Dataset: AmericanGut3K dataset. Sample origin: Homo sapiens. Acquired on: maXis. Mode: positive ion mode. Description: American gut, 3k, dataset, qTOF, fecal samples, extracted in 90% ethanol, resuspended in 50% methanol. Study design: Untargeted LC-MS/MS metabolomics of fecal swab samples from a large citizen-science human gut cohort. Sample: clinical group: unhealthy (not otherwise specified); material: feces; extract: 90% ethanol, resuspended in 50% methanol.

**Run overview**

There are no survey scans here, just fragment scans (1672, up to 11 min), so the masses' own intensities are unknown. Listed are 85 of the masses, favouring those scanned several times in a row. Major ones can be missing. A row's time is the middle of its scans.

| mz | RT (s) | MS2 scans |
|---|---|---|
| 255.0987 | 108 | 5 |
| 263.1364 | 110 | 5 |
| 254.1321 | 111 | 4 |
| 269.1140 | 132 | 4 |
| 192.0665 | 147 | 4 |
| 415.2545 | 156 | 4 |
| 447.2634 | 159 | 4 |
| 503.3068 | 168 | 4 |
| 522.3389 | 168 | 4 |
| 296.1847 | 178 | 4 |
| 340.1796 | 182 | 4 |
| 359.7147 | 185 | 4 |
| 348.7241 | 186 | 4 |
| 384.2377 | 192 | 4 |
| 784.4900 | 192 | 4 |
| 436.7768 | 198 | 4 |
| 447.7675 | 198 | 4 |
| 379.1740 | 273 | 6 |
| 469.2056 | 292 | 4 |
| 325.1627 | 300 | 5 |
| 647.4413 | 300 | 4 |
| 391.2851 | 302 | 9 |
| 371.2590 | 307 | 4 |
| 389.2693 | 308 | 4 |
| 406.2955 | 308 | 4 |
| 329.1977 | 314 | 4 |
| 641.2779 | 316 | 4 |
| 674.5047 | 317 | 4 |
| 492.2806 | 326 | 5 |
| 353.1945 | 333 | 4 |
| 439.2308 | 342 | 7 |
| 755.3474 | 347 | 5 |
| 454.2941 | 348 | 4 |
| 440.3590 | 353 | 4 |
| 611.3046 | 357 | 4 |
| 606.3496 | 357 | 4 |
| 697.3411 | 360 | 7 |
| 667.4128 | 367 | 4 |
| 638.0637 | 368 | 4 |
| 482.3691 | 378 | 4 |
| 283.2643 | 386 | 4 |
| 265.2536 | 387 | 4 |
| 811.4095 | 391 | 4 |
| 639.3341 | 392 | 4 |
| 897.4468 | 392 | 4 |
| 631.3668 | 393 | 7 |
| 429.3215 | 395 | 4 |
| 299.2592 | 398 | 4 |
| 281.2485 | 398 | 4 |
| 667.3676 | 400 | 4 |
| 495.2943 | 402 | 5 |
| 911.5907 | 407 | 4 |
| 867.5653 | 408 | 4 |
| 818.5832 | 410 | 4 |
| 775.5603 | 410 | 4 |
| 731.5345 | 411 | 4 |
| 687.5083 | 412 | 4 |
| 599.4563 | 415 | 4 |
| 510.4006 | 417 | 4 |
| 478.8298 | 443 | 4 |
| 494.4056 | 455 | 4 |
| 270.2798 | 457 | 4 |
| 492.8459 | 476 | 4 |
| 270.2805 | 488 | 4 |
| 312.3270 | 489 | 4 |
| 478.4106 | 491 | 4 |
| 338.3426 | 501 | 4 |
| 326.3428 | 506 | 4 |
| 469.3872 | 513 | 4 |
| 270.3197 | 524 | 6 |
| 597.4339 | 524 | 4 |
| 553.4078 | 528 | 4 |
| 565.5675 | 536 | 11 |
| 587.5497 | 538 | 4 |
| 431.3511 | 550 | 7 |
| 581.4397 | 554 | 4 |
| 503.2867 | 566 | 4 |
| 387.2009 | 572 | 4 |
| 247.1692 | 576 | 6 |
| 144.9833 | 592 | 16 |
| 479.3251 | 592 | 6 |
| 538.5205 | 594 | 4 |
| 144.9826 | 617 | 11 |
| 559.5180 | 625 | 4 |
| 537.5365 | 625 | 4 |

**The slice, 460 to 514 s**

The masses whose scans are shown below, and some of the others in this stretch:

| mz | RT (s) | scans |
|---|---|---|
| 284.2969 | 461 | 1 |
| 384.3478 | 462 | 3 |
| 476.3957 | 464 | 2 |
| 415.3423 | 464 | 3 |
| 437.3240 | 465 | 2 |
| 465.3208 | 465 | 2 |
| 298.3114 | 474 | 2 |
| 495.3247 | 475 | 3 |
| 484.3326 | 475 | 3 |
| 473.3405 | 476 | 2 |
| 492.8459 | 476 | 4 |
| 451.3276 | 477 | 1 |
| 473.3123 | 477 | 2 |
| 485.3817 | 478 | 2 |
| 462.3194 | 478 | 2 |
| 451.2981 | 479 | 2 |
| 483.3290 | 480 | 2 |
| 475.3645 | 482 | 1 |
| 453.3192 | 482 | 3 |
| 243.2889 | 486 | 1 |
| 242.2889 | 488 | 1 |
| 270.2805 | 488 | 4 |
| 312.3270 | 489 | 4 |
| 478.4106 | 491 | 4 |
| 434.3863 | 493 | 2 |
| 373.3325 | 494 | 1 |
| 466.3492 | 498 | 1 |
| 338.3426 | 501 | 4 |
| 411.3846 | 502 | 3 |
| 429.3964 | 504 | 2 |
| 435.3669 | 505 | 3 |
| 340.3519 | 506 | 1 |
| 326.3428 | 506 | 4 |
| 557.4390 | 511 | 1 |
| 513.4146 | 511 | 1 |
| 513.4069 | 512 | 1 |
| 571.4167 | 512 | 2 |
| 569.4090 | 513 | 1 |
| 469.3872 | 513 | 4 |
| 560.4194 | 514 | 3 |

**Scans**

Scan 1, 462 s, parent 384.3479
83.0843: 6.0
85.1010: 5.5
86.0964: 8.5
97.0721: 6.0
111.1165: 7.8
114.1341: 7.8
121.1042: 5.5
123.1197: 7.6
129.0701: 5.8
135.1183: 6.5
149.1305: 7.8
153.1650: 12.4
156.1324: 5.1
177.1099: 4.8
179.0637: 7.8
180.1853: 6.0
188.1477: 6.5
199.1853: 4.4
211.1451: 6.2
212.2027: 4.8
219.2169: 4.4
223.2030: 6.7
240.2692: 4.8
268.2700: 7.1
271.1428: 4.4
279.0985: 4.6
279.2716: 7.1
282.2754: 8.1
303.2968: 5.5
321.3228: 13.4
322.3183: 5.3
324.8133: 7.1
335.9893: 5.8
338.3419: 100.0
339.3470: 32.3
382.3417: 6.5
Ion formula C23H46NO3+; adduct and structure open. (p = 0.98).
Annotated peaks: 338.3419 C22H44NO+ (loss of CH2O2) | 240.2692 C16H34N+ (loss of C7H12O3) | 129.0701 C10H9+ | 111.1165 C8H15+ | 86.0964 C5H12N+ | 85.1010 C6H13+

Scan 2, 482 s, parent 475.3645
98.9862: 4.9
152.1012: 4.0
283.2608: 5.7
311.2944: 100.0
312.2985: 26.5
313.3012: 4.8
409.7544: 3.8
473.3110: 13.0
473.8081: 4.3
Tentatively 2-[2-[2-(2-octadecanoyloxyethoxy)ethoxy]ethoxy]acetic acid, CCCCCCCCCCCCCCCCCC(=O)OCCOCCOCCOCC(=O)O or a related isomer (C26H50O7, [M+H]+). (p = 0.67).
Annotated peaks: 311.2944 C20H39O2+ (loss of C6H12O5) | 283.2608 C18H35O2+ (loss of C8H16O5)

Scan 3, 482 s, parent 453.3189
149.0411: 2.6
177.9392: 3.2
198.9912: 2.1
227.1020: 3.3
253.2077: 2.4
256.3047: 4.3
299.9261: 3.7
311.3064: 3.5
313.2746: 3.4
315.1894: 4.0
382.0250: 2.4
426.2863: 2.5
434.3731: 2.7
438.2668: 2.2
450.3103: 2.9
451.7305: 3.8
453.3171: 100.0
Best ion formula, uncertain: C26H45O6+. This scan alone may not settle the call.

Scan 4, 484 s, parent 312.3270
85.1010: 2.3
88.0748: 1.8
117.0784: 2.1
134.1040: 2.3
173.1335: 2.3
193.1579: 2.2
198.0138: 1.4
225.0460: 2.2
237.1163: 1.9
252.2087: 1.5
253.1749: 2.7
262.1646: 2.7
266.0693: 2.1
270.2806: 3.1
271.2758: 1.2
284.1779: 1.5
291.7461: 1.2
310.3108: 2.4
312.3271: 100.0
Best ion formula, uncertain: C20H42NO+. This scan alone may not settle the call.

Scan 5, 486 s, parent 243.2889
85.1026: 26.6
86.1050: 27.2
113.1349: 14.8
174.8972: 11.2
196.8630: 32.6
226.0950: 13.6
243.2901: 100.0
Best ion formula, uncertain: C16H36N+. What was isolated is the M+1 isotope of that ion.

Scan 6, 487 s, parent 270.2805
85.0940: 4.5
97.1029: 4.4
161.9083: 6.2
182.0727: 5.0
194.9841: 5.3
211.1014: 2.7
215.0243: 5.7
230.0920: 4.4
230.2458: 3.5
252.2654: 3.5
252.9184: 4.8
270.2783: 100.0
Ion formula C17H36NO+; adduct and structure open. This scan alone may not settle the call.

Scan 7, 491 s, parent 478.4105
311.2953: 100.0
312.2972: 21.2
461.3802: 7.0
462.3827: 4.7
Ion formula C26H56NO6+; adduct and structure open. Much of the strong signal is not assigned to this ion.

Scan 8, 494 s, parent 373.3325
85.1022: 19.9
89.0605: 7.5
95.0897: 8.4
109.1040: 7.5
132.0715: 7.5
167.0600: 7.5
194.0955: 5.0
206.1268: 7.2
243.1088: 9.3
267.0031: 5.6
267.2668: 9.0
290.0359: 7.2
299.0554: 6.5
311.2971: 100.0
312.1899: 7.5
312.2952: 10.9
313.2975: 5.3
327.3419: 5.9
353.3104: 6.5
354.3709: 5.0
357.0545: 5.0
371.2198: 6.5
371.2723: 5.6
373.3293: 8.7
C22H45O4+; most likely C22H44O4 as [M+H]+. No structure assigned.

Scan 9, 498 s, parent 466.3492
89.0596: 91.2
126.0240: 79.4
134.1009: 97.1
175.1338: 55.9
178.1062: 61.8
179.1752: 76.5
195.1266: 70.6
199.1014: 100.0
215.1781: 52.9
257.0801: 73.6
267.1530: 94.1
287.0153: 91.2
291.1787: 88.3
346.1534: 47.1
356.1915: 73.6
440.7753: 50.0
Best ion formula, uncertain: C27H48NO5+. This scan alone may not settle the call.

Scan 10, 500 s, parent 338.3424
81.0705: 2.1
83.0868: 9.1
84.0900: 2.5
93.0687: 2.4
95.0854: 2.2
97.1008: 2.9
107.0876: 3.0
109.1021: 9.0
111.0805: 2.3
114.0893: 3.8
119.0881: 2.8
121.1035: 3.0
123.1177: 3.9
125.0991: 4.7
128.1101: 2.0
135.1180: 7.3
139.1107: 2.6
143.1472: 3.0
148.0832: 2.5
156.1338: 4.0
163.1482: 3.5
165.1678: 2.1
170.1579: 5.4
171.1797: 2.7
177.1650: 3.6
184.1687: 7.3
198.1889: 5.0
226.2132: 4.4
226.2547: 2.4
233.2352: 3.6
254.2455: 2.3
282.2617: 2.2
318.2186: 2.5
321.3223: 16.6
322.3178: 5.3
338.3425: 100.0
Ion formula C22H44NO+; adduct and structure open. This scan alone may not settle the call.

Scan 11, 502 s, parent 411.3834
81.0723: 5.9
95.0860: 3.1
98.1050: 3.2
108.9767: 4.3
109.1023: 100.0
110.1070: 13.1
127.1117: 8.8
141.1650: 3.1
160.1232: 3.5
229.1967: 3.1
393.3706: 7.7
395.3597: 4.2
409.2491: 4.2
Ion formula C26H51O3+; adduct and structure open. This scan alone may not settle the call.

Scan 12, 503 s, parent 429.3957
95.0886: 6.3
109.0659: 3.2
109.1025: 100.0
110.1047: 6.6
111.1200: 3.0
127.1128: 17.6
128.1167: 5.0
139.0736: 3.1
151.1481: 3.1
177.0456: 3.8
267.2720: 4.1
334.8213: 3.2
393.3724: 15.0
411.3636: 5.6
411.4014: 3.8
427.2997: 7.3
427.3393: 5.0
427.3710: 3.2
Ion formula C26H53O4+; adduct and structure open. This scan alone may not settle the call.

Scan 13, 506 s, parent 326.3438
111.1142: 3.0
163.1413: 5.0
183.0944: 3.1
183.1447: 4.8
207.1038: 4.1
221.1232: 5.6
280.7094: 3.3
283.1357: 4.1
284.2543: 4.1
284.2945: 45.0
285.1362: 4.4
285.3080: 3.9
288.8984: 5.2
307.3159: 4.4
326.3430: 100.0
Best ion formula, uncertain: C21H44NO+. This scan alone may not settle the call. (p = 0.89).
Annotated peaks: 326.3430 C21H44NO+ (precursor) | 284.2945 C18H38NO+ (loss of C3H6)
Structure candidates for C21H43NO [M+H]+, most likely first: N-propan-2-yloctadecanamide, CCCCCCCCCCCCCCCCCC(=O)NC(C)C 9% | 16-methyl-N-propan-2-ylheptadecanamide, CC(C)CCCCCCCCCCCCCCC(=O)NC(C)C 6% | not listed 85%

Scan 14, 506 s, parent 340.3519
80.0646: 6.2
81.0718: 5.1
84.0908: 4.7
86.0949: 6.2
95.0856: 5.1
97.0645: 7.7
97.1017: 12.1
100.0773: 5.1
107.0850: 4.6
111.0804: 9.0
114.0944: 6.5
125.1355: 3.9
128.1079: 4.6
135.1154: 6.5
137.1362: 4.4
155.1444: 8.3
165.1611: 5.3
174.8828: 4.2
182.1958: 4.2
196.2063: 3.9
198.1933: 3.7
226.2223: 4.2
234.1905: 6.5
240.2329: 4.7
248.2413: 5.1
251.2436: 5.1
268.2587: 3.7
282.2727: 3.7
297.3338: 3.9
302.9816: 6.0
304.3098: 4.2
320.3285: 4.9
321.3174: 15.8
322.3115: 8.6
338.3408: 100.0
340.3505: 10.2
By mass alone: 97.1017 C7H13+, 95.0856 C7H11+.

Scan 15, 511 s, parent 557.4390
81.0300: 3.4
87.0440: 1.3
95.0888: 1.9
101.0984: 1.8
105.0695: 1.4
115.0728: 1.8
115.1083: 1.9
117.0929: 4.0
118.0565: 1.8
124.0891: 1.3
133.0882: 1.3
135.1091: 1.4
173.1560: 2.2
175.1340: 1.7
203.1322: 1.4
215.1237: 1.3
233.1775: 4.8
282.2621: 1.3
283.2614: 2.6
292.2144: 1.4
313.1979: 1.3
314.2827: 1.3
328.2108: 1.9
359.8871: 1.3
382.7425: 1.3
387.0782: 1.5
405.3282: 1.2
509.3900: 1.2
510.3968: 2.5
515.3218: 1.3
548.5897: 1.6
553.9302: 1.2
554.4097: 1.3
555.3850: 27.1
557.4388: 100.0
Best ion formula, uncertain: C30H62NaO7+. Another ion of the same compound would help confirm this.

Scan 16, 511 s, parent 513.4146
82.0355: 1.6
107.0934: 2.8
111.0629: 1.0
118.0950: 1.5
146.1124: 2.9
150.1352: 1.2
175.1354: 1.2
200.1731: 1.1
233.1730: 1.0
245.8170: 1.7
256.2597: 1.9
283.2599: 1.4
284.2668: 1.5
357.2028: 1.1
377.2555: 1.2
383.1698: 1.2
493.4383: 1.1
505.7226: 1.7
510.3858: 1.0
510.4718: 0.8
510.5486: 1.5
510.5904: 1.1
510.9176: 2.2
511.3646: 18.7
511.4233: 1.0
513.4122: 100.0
Best ion formula, uncertain: C28H58NaO6+. Another ion of the same compound would help confirm this.

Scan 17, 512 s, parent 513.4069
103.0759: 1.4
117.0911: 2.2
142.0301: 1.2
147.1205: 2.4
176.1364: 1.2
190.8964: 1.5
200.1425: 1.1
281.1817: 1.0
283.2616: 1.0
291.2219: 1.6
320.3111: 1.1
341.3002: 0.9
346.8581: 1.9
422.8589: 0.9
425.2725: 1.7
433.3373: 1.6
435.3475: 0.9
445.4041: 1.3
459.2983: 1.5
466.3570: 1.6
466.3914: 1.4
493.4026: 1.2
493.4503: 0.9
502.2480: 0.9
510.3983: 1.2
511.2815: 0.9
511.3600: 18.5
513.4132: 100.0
By mass alone: 117.0911 C6H13O2+, 103.0759 C5H11O2+.

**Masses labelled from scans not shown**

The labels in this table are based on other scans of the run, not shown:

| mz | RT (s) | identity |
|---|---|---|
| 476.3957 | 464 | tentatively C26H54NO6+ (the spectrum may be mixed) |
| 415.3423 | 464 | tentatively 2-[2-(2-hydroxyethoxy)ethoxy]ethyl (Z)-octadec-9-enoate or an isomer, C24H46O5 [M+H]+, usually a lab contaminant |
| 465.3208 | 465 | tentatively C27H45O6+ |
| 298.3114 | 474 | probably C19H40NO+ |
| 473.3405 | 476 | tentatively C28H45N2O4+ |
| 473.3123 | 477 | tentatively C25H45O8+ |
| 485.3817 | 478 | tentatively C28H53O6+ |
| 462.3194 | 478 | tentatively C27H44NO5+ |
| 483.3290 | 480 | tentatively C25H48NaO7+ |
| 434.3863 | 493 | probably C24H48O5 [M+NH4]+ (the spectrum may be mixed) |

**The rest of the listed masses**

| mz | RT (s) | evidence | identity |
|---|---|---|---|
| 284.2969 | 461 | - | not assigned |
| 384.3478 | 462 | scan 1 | C23H46NO3+ |
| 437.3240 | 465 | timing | probably [M+Na]+ of the molecule that gives 415.3423 (C24H46O5), usually a lab contaminant |
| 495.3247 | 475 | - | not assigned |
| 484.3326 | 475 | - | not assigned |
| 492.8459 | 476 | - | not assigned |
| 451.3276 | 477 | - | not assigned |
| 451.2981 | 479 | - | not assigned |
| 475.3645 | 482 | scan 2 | tentatively 2-[2-[2-(2-octadecanoyloxyethoxy)ethoxy]ethoxy]acetic acid or an isomer, C26H50O7 [M+H]+, usually a lab contaminant |
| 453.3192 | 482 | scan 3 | tentatively C26H45O6+ |
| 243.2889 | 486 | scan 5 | perhaps an isotope peak of C16H36N+ |
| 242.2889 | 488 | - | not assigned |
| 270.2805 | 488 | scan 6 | probably C17H36NO+ |
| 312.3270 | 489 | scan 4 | tentatively C20H42NO+ |
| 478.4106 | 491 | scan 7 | probably C26H56NO6+ (the spectrum may be mixed) |
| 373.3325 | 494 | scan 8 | probably C22H44O4 [M+H]+ |
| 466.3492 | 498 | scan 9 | tentatively C27H48NO5+ |
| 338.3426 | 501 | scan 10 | probably C22H44NO+ |
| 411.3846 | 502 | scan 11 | probably C26H51O3+ |
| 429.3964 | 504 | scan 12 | probably C26H53O4+ |
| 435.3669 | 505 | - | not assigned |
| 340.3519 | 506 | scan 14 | not assigned |
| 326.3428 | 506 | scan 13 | tentatively C21H44NO+ |
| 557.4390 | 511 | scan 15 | tentatively C30H62NaO7+ |
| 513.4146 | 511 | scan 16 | tentatively C28H58NaO6+ |
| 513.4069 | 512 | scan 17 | not assigned |
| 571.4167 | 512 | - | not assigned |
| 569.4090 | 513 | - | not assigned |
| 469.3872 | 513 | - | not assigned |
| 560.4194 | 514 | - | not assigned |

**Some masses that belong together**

- At 464 s, 2 masses probably come from one molecule, tentatively 2-[2-(2-hydroxyethoxy)ethoxy]ethyl (Z)-octadec-9-enoate or an isomer (C24H46O5), usually a lab contaminant: 415.3423 [M+H]+ and 437.3240 [M+Na]+.